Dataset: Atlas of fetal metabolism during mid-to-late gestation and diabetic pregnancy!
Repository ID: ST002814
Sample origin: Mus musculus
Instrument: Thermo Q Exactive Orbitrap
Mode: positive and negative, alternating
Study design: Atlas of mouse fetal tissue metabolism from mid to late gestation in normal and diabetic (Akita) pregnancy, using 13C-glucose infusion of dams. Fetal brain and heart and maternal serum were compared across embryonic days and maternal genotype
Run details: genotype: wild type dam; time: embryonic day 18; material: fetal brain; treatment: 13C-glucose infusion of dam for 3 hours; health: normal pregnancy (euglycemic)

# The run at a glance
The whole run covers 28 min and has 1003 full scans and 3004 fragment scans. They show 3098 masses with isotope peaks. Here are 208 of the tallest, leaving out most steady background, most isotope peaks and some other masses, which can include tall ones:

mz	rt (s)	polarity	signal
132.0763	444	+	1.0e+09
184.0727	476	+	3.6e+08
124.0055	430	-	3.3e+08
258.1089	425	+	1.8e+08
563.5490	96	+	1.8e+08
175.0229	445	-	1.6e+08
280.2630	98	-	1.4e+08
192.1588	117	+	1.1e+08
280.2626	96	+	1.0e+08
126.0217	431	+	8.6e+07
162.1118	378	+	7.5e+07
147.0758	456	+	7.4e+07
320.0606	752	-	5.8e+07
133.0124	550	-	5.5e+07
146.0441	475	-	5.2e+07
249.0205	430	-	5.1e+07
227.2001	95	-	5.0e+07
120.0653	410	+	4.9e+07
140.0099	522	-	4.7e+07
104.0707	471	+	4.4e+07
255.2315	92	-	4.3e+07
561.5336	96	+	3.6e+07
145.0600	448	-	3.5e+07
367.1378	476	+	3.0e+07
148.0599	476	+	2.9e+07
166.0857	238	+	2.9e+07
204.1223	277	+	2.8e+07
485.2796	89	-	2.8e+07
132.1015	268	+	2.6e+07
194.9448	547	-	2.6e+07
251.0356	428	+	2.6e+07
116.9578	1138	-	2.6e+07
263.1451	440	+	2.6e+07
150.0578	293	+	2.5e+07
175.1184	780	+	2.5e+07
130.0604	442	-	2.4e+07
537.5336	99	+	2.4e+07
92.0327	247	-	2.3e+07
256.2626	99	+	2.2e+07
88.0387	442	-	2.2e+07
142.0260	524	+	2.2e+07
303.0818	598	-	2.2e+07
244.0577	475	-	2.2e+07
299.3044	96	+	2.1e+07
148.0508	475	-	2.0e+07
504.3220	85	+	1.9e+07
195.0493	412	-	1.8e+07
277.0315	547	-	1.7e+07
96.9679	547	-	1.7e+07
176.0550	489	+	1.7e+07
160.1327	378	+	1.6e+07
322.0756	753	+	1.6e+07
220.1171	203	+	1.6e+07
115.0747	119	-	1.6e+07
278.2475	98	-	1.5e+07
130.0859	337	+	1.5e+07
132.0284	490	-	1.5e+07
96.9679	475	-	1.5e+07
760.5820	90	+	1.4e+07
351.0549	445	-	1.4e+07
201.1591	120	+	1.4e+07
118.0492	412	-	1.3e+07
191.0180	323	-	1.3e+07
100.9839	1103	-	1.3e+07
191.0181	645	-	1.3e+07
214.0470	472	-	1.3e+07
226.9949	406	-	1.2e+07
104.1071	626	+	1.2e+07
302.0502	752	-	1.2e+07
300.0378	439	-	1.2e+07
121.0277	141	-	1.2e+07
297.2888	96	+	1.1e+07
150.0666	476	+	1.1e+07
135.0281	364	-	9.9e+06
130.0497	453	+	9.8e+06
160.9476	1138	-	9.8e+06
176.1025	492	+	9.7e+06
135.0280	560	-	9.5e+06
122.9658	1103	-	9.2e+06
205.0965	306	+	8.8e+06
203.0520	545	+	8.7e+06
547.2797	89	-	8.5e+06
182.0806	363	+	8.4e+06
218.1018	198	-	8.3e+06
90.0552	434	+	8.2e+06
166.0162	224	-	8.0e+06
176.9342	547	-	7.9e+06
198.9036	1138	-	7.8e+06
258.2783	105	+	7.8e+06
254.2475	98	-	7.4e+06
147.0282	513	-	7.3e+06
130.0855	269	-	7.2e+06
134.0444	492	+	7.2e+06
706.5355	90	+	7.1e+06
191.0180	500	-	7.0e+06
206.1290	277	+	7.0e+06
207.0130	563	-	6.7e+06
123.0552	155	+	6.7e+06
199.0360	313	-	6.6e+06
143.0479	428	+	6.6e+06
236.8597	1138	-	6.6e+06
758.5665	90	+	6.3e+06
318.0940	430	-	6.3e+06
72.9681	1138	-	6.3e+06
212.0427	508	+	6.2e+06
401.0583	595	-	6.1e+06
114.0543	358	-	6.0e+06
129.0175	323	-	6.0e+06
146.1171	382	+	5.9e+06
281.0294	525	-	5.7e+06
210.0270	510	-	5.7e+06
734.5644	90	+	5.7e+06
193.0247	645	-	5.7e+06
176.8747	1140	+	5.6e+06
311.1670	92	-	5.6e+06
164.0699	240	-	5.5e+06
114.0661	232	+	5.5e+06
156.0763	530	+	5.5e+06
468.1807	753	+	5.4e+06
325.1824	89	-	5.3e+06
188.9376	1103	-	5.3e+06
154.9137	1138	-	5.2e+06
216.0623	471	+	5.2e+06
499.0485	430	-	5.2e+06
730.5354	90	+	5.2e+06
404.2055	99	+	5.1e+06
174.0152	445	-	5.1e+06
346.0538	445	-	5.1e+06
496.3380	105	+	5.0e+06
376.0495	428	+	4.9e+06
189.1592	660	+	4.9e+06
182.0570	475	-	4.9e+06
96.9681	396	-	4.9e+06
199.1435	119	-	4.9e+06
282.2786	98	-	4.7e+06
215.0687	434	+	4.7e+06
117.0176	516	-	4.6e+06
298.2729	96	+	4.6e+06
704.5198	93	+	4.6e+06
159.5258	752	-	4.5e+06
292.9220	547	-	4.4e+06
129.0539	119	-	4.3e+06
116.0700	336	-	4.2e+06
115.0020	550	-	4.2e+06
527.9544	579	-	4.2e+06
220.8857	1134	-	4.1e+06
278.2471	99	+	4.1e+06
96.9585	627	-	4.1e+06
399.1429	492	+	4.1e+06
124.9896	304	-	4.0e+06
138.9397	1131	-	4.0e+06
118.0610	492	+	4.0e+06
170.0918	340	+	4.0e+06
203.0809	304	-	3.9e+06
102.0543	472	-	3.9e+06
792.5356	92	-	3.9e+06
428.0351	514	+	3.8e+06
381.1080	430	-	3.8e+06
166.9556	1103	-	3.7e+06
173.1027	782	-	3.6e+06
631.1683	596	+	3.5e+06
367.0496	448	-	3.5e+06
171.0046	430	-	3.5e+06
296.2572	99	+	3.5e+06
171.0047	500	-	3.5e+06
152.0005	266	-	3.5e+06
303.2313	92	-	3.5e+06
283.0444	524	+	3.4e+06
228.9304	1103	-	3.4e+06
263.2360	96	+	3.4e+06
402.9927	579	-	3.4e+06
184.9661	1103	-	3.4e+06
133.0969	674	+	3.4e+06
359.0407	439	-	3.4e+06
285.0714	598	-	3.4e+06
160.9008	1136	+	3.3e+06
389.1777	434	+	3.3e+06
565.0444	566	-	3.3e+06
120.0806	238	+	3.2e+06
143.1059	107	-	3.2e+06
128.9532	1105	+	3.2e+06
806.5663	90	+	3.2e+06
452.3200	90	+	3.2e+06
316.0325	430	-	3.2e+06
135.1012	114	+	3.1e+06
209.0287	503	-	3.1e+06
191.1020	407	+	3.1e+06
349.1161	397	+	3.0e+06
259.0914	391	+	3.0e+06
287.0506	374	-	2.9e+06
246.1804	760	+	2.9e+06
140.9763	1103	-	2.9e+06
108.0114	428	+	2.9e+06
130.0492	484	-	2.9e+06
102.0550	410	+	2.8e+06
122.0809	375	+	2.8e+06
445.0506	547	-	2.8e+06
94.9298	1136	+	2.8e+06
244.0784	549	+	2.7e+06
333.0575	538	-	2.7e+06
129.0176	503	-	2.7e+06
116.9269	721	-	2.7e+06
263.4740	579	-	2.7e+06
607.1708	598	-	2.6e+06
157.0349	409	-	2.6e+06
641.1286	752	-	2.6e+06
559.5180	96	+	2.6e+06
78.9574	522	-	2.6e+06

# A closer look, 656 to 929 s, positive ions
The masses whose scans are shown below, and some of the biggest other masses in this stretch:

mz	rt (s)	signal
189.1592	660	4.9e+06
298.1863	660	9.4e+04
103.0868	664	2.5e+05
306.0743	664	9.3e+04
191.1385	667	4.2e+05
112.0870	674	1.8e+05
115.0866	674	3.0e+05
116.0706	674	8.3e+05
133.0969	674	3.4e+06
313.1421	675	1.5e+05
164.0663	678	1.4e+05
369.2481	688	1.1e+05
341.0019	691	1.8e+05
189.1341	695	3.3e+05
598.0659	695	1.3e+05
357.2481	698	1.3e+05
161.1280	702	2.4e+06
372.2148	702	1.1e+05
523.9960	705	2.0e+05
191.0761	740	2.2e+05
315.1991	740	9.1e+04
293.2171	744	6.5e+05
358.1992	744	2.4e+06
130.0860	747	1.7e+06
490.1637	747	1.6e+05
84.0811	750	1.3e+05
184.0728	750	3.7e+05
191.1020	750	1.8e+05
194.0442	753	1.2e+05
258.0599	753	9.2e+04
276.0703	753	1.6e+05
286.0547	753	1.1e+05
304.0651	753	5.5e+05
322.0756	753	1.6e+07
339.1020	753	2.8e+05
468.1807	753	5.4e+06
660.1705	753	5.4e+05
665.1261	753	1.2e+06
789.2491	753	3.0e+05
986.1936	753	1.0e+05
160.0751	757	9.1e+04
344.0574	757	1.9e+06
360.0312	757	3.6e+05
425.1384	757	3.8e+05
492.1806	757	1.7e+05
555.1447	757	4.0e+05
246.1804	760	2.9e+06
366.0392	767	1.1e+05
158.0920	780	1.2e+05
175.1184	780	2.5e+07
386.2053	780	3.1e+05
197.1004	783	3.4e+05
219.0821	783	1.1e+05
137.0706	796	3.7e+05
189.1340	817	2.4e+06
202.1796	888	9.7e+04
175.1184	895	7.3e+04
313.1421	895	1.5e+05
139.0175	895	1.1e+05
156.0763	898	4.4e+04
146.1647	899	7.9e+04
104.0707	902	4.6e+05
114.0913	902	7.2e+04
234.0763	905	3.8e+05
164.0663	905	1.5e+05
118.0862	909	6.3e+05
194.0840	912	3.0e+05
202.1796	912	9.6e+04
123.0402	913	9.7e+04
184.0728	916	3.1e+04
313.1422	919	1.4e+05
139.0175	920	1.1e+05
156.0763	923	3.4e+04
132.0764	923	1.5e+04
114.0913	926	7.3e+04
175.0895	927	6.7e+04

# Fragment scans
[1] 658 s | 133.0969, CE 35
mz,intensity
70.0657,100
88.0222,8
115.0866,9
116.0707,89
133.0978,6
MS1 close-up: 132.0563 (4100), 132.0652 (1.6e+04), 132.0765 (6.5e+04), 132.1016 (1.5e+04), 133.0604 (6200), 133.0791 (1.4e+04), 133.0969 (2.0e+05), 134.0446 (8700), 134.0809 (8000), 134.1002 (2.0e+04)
Likely Ornithine, NCCCC(N)C(=O)O (C5H12N2O2, [M+H]+).
Peak formulas, by exact mass: 70.0657 C4H8N+ (CH5NO2 lost); 115.0866 C5H11N2O+ (H2O lost); 116.0707 C5H10NO2+ (NH3 lost); 133.0978 C5H13N2O2+ (precursor)
Ranked candidates for C5H12N2O2 [M+H]+: Ornithine, NCCCC(N)C(=O)O 0.82; not listed 0.18

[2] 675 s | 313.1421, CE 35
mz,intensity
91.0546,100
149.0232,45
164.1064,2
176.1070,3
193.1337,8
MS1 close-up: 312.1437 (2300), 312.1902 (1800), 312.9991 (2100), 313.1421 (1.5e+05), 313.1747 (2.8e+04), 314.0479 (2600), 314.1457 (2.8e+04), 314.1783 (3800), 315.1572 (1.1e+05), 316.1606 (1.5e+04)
Likely Benzyl butyl phthalate, CCCCOC(=O)c1ccccc1C(=O)OCc1ccccc1 or a close isomer (C19H20O4, [M+H]+).
Peak formulas, by exact mass: 91.0546 C7H7+; 149.0232 C8H5O3+

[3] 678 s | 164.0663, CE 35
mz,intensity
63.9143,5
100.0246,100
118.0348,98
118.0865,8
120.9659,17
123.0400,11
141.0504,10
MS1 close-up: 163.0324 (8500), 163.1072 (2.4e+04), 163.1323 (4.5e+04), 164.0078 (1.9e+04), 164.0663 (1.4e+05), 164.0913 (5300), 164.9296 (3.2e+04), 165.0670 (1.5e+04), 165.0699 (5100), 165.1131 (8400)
Likely magnesium adduct ion: MgC6H10N3O+.

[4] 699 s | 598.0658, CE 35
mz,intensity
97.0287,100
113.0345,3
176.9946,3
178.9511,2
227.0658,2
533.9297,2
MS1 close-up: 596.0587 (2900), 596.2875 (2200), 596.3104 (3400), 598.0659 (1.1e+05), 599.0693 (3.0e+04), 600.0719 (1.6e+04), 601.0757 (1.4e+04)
Ion C15H26N3O18P2+, likely [M+NH4]+ of C15H22N2O18P2; structure open.
Peak formulas, by exact mass: 97.0287 C5H5O2+

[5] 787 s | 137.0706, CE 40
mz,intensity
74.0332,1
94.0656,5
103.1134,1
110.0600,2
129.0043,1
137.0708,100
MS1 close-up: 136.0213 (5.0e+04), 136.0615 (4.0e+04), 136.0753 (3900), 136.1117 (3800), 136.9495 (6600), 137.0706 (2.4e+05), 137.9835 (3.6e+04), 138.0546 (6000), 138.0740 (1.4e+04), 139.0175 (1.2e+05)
The ion is C7H9N2O+.
Peak formulas, by exact mass: 94.0656 C6H8N+ (HNCO lost); 110.0600 C6H8NO+ (HCN lost); 137.0708 C7H9N2O+ (precursor)

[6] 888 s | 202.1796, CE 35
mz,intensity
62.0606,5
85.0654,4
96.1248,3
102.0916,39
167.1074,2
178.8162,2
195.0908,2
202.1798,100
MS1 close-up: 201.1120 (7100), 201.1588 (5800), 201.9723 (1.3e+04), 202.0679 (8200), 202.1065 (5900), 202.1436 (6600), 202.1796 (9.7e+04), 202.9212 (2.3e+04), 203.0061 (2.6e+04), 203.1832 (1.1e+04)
Likely 4-Hydroxy-1-(2-hydroxyethyl)-2,2,6,6-tetramethylpiperidine, CC1(C)CC(O)CC(C)(C)N1CCO (C11H23NO2, [M+H]+). Likely class: Piperidines.
Peak formulas, by exact mass: 62.0606 C2H8NO+; 85.0654 C5H9O+; 102.0916 C5H12NO+; 202.1798 C11H24NO2+ (precursor)
Ranked candidates for C11H23NO2 [M+H]+: 4-Hydroxy-1-(2-hydroxyethyl)-2,2,6,6-tetramethylpiperidine, CC1(C)CC(O)CC(C)(C)N1CCO 0.76; 1-(2-hydroxyethyl)-2,2,5,6-tetramethylpiperidin-4-ol, CC1C(O)CC(C)(C)N(CCO)C1C 0.04; 1-(2-hydroxyethyl)-2,2,5,5-tetramethylpiperidin-4-ol, CC1(C)CN(CCO)C(C)(C)CC1O 0.04; not listed 0.16

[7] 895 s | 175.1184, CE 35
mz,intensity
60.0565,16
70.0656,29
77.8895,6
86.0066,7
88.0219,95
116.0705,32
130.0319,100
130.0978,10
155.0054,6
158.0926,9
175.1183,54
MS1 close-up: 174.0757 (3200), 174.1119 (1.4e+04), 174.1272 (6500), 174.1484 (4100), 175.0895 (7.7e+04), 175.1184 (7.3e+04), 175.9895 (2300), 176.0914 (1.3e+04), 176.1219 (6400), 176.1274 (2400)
Likely Arginine, NC(N)=NCCCC(N)C(=O)O (C6H14N4O2, [M+H]+). Some main peaks are unassigned, so the spectrum may be mixed. The spectrum may be mixed.

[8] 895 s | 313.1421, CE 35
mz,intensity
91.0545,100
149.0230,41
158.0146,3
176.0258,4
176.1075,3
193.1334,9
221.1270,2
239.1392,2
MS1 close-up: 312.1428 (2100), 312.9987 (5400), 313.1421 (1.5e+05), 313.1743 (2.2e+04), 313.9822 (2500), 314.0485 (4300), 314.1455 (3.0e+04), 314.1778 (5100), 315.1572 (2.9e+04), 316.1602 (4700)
Likely Benzyl butyl phthalate, CCCCOC(=O)c1ccccc1C(=O)OCc1ccccc1 or a close isomer (C19H20O4, [M+H]+).
Peak formulas, by exact mass: 91.0545 C7H7+; 149.0230 C8H5O3+

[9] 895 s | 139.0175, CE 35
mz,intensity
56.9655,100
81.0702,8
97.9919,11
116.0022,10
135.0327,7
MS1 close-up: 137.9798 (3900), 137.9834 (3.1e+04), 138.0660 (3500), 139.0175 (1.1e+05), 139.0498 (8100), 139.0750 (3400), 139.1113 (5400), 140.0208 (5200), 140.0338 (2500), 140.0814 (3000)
Likely calcium adduct ion: CaC4H7N2O+. A better scan would help confirm this.

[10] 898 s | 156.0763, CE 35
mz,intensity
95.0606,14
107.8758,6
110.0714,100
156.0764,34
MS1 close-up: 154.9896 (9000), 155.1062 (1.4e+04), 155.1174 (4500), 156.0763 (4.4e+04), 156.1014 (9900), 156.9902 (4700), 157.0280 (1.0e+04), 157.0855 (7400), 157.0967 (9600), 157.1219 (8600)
Ion C6H10N3O2+, likely [M+H]+ of C6H9N3O2; structure open.
Peak formulas, by exact mass: 95.0606 C5H7N2+ (CH3NO2 lost); 110.0714 C5H8N3+ (CH2O2 lost); 156.0764 C6H10N3O2+ (precursor)
Ranked candidates for C6H9N3O2 [M+H]+: histidine, NC(Cc1c[nH]cn1)C(=O)O 0.32; 3-Imidazolyl-alanine, NC(Cc1ncc[nH]1)C(=O)O 0.08; Cc1ncc(N)n1CC(=O)O (in silico) 0.04; not listed 0.56

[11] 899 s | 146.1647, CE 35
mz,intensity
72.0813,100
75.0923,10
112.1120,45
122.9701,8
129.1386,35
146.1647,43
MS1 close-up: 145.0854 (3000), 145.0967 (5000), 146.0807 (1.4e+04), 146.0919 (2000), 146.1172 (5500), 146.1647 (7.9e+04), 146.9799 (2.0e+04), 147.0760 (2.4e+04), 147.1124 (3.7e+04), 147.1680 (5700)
Likely spermidine, NCCCCNCCCN or a close isomer (C7H19N3, [M+H]+). Likely class: Organonitrogen compounds.
Peak formulas, by exact mass: 72.0813 C4H10N+ (C3H10N2 lost); 75.0923 C3H11N2+ (C4H9N lost); 129.1386 C7H17N2+ (NH3 lost); 146.1647 C7H20N3+ (precursor)
Ranked candidates for C7H19N3 [M+H]+: spermidine, NCCCCNCCCN 0.39; not listed 0.61

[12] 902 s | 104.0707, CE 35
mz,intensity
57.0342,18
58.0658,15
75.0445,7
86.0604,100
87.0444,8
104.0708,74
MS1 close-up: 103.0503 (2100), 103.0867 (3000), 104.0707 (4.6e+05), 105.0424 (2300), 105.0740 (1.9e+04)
Tentatively 3-aminoisobutanoic acid, CC(CN)C(=O)O (C4H9NO2, [M+H]+).
Peak formulas, by exact mass: 57.0342 C3H5O+ (CH5NO lost); 58.0658 C3H8N+ (CH2O2 lost); 75.0445 C3H7O2+ (CH3N lost); 86.0604 C4H8NO+ (H2O lost); 87.0444 C4H7O2+ (NH3 lost); 104.0708 C4H10NO2+ (precursor)
Ranked candidates for C4H9NO2 [M+H]+: 3-aminoisobutanoic acid, CC(CN)C(=O)O 0.62; not listed 0.38

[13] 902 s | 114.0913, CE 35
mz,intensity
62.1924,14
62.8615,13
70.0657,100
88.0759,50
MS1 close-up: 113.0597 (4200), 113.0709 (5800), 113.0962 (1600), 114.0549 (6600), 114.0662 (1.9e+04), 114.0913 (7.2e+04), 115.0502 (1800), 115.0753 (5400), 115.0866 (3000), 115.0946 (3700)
Ion C6H12NO+, likely [M+H]+ of C6H11NO; structure open.
Peak formulas, by exact mass: 70.0657 C4H8N+ (C2H4O lost); 88.0759 C4H10NO+ (C2H2 lost)
Ranked candidates for C6H13NO2 [M+H-H2O]+: 4-(2-Hydroxyethyl)morpholine, OCCN1CCOCC1 0.16; not listed 0.84

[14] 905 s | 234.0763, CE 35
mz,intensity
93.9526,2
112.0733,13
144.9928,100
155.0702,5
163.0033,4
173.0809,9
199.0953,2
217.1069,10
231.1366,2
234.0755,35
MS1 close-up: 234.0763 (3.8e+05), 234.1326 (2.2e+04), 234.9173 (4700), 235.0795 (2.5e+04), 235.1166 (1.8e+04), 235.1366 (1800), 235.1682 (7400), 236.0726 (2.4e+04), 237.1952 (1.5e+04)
Tentatively C[N+](C)(CCO)CCCS(=O)(=O)[O-] (C7H17NO4S, [M+Na]+).
Peak formulas, by exact mass: 112.0733 C4H11NNaO+; 144.9928 C3H6NaO3S+ (C4H11NO lost); 163.0033 C3H8NaO4S+ (C4H9N lost); 234.0755 C7H17NNaO4S+ (precursor)
Ranked candidates for C7H17NO4S [M+Na]+: C[N+](C)(CCO)CCCS(=O)(=O)[O-] 0.59; not listed 0.41

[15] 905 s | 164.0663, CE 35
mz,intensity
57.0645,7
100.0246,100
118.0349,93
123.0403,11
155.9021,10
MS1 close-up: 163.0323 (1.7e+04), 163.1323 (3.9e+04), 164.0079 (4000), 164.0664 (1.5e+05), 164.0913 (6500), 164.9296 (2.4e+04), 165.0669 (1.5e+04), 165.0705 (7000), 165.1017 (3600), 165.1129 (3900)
Likely magnesium adduct ion: MgC6H10N3O+.

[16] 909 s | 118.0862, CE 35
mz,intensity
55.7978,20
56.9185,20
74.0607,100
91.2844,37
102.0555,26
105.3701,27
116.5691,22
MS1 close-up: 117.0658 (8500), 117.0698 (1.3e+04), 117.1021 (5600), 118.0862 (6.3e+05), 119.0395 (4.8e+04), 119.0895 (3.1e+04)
The ion is C5H12NO2+.
Peak formulas, by exact mass: 74.0607 C3H8NO+ (C2H4O lost); 102.0555 C4H8NO2+ (CH4 lost)

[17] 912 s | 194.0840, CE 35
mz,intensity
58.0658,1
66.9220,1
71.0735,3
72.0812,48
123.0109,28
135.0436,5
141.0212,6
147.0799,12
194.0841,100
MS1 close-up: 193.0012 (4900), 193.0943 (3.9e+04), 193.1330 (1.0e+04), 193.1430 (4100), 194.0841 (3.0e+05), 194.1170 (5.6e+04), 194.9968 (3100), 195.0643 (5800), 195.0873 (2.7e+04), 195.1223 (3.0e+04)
Tentative composition C7H16NO3S+.
Peak formulas, by exact mass: 72.0812 C4H10N+; 123.0109 C3H7O3S+ (C4H9N lost); 194.0841 C7H16NO3S+ (precursor)

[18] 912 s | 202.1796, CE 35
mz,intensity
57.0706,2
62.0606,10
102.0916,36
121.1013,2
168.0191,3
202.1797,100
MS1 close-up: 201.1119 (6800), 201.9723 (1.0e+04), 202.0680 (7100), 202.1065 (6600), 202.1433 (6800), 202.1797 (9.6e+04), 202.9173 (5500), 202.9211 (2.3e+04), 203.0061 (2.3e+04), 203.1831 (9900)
Tentatively 4-Hydroxy-1-(2-hydroxyethyl)-2,2,6,6-tetramethylpiperidine, CC1(C)CC(O)CC(C)(C)N1CCO (C11H23NO2, [M+H]+).
Peak formulas, by exact mass: 57.0706 C4H9+; 62.0606 C2H8NO+; 102.0916 C5H12NO+; 121.1013 C9H13+; 202.1797 C11H24NO2+ (precursor)
Ranked candidates for C11H23NO2 [M+H]+: 4-Hydroxy-1-(2-hydroxyethyl)-2,2,6,6-tetramethylpiperidine, CC1(C)CC(O)CC(C)(C)N1CCO 0.65; not listed 0.35

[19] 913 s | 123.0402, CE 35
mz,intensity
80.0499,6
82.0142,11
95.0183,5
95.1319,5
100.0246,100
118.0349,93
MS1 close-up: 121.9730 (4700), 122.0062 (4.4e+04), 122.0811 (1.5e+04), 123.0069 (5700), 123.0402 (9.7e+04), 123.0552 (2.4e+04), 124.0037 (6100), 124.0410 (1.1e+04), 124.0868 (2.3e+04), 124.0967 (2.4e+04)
Likely magnesium adduct ion: MgC4H7N2O+.

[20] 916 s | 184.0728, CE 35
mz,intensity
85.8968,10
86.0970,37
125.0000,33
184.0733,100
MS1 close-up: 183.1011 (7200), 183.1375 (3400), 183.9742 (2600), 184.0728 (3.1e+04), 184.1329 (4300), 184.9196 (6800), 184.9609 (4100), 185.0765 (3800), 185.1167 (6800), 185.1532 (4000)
Tentative composition C5H15NO4P+.
Peak formulas, by exact mass: 86.0970 C5H12N+ (H3PO4 lost); 125.0000 C2H6O4P+ (C3H9N lost); 184.0733 C5H15NO4P+ (precursor)

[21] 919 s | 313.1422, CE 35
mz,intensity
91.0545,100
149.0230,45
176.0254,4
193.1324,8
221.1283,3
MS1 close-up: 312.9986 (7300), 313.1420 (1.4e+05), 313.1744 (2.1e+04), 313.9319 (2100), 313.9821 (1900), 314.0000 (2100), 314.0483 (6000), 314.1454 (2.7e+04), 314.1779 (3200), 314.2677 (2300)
Likely Benzyl butyl phthalate, CCCCOC(=O)c1ccccc1C(=O)OCc1ccccc1 or a close isomer (C19H20O4, [M+H]+).
Peak formulas, by exact mass: 91.0545 C7H7+; 149.0230 C8H5O3+

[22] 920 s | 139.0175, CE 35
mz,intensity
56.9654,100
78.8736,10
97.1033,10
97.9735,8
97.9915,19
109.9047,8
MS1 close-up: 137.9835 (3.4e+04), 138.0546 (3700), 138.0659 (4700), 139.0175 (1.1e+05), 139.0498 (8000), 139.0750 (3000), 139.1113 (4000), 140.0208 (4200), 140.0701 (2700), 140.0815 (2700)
Likely inorganic or metal-containing ion.

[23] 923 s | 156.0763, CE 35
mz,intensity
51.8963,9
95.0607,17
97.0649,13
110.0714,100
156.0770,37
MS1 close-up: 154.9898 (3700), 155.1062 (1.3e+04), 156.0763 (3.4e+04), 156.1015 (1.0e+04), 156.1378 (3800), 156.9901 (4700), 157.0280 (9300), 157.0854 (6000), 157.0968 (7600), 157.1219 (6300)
Ion C6H10N3O2+, likely [M+H]+ of C6H9N3O2; structure open. Likely class: Carboxylic acids and derivatives.
Peak formulas, by exact mass: 95.0607 C5H7N2+ (CH3NO2 lost); 110.0714 C5H8N3+ (CH2O2 lost); 156.0770 C6H10N3O2+ (precursor)
Ranked candidates for C6H9N3O2 [M+H]+: histidine, NC(Cc1c[nH]cn1)C(=O)O 0.38; Cc1ncc(N)n1CC(=O)O (in silico) 0.05; 3-Imidazolyl-alanine, NC(Cc1ncc[nH]1)C(=O)O 0.04; not listed 0.53

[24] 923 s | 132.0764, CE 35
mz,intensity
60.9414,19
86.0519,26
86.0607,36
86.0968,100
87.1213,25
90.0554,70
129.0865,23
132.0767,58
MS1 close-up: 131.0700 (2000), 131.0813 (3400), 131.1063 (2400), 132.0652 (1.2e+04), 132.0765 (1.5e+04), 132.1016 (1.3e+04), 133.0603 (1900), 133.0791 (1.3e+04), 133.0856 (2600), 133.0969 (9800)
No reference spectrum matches. Formula: undetermined. Fragments with one fitting formula: 90.0554 C3H8NO2+, 86.0607 C4H8NO+. The spectrum may be mixed.

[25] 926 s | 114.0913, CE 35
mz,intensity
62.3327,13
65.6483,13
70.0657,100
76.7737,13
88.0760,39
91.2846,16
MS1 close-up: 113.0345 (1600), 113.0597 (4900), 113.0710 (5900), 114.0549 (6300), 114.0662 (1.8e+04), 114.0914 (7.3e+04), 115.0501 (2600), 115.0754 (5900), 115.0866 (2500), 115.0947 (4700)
Ion C6H12NO+, likely [M+H]+ of C6H11NO; structure open.
Peak formulas, by exact mass: 70.0657 C4H8N+ (C2H4O lost); 88.0760 C4H10NO+ (C2H2 lost)
Ranked candidates for C6H13NO2 [M+H-H2O]+: 4-(2-Hydroxyethyl)morpholine, OCCN1CCOCC1 0.16; not listed 0.84

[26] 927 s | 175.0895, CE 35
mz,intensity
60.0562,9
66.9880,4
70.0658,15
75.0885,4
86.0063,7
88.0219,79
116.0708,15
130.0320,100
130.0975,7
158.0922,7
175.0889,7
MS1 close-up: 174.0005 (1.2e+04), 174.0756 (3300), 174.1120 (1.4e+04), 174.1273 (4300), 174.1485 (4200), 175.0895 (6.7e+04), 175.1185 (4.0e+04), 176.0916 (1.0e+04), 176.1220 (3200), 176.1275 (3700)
Tentatively N,N-dimethylmorpholine-4-carbothioamide, CN(C)C(=S)N1CCOCC1 (C7H14N2OS, [M+H]+).
Peak formulas, by exact mass: 70.0658 C4H8N+; 86.0063 C3H4NS+ (C4H11NO lost); 88.0219 C3H6NS+ (C4H9NO lost); 130.0320 C5H8NOS+ (C2H7N lost); 175.0889 C7H15N2OS+ (precursor)
Ranked candidates for C7H14N2OS [M+H]+: N,N-dimethylmorpholine-4-carbothioamide, CN(C)C(=S)N1CCOCC1 0.57; not listed 0.43

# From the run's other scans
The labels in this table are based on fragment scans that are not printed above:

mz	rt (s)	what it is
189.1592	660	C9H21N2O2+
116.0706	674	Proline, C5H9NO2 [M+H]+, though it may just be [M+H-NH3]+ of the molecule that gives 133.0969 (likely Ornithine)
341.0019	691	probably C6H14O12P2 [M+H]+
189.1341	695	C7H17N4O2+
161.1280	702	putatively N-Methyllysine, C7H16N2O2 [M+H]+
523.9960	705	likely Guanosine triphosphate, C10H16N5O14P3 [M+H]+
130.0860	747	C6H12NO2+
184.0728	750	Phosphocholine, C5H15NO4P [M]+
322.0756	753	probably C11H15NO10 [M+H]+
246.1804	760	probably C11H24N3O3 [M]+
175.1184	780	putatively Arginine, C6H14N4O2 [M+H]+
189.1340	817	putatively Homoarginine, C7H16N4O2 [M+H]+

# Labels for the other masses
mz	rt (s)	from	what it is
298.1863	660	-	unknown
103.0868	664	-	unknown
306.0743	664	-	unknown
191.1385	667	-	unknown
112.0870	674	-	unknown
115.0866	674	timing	probably [M+H-H2O]+ of the molecule that gives 133.0969 (likely Ornithine)
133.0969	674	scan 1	likely Ornithine, C5H12N2O2 [M+H]+
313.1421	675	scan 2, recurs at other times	likely Benzyl butyl phthalate or an isomer, C19H20O4 [M+H]+, usually a lab contaminant (perhaps background, or a peak's tail)
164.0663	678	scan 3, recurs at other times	probably a magnesium adduct ion (perhaps background, or a peak's tail)
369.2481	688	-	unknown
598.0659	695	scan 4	probably C15H22N2O18P2 [M+NH4]+
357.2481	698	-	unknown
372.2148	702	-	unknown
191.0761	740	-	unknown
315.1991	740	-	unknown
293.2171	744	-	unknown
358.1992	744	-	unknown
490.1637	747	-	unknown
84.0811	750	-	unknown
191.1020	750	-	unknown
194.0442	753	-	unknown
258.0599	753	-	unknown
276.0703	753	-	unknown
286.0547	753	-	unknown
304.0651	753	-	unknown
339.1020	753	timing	probably [M+NH4]+ of the molecule that gives 322.0756 (C11H15NO10)
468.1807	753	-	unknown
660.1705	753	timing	probably [2M+NH4]+ of the molecule that gives 322.0756 (C11H15NO10)
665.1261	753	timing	probably [2M+Na]+ of the molecule that gives 322.0756 (C11H15NO10)
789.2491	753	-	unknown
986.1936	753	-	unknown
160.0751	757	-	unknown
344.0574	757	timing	probably [M+Na]+ of the molecule that gives 322.0756 (C11H15NO10)
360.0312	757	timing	probably [M+K]+ of the molecule that gives 322.0756 (C11H15NO10)
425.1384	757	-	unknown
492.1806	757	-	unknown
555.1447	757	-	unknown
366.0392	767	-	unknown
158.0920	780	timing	probably [M+H-NH3]+ of the molecule that gives 175.1184 (putatively Arginine)
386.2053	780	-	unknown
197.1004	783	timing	probably [M+Na]+ of the molecule that gives 175.1184 (putatively Arginine)
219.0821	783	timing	probably [M+2Na-H]+ of the molecule that gives 175.1184 (putatively Arginine)
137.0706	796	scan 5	C7H9N2O+
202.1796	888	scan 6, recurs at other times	likely 4-Hydroxy-1-(2-hydroxyethyl)-2,2,6,6-tetramethylpiperidine, C11H23NO2 [M+H]+, usually a lab contaminant (perhaps background, or a peak's tail)
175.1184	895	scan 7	likely Arginine, C6H14N4O2 [M+H]+ (the spectrum may be mixed)
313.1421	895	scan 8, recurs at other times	likely Benzyl butyl phthalate or an isomer, C19H20O4 [M+H]+, usually a lab contaminant (perhaps background, or a peak's tail)
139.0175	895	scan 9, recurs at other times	probably a calcium adduct ion (perhaps background, or a peak's tail)
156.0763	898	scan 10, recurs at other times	probably C6H9N3O2 [M+H]+ (perhaps background, or a peak's tail)
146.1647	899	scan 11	likely spermidine or an isomer, C7H19N3 [M+H]+
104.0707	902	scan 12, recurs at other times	tentatively 3-aminoisobutanoic acid, C4H9NO2 [M+H]+ (perhaps background, or a peak's tail)
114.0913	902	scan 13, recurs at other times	probably C6H11NO [M+H]+ (perhaps background, or a peak's tail)
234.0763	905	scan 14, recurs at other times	tentatively C[N+](C)(CCO)CCCS(=O)(=O)[O-], C7H17NO4S [M+Na]+, usually a lab contaminant (perhaps background, or a peak's tail)
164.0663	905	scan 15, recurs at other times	probably a magnesium adduct ion (perhaps background, or a peak's tail)
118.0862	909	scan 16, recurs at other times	C5H12NO2+ (perhaps background, or a peak's tail)
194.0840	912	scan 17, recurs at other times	tentatively C7H16NO3S+ (perhaps background, or a peak's tail)
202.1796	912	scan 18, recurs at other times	tentatively 4-Hydroxy-1-(2-hydroxyethyl)-2,2,6,6-tetramethylpiperidine, C11H23NO2 [M+H]+, usually a lab contaminant (perhaps background, or a peak's tail)
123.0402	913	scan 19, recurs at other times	probably a magnesium adduct ion (perhaps background, or a peak's tail)
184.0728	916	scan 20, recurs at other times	tentatively C5H15NO4P+ (perhaps background, or a peak's tail)
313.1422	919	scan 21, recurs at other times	likely Benzyl butyl phthalate or an isomer, C19H20O4 [M+H]+, usually a lab contaminant (perhaps background, or a peak's tail)
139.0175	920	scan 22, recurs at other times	probably an inorganic or metal-containing ion (perhaps background, or a peak's tail)
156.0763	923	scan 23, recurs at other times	probably C6H9N3O2 [M+H]+ (perhaps background, or a peak's tail)
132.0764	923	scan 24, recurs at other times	unknown (perhaps background, or a peak's tail)
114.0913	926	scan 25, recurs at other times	probably C6H11NO [M+H]+ (perhaps background, or a peak's tail)
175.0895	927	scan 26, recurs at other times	tentatively N,N-dimethylmorpholine-4-carbothioamide, C7H14N2OS [M+H]+ (perhaps background, or a peak's tail)

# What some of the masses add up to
- At 674 s, 2 masses probably come from one molecule, likely Ornithine (C5H12N2O2): 133.0969 [M+H]+ and 115.0866 [M+H-H2O]+.
- At 753 s, 6 masses probably come from one molecule, C11H15NO10: 322.0756 [M+H]+, 344.0574 [M+Na]+, 339.1020 [M+NH4]+, 360.0312 [M+K]+, 665.1261 [2M+Na]+ and 660.1705 [2M+NH4]+.
- At 780 s, 4 masses probably come from one molecule, putatively Arginine (C6H14N4O2): 175.1184 [M+H]+, 197.1004 [M+Na]+, 219.0821 [M+2Na-H]+ and 158.0920 [M+H-NH3]+.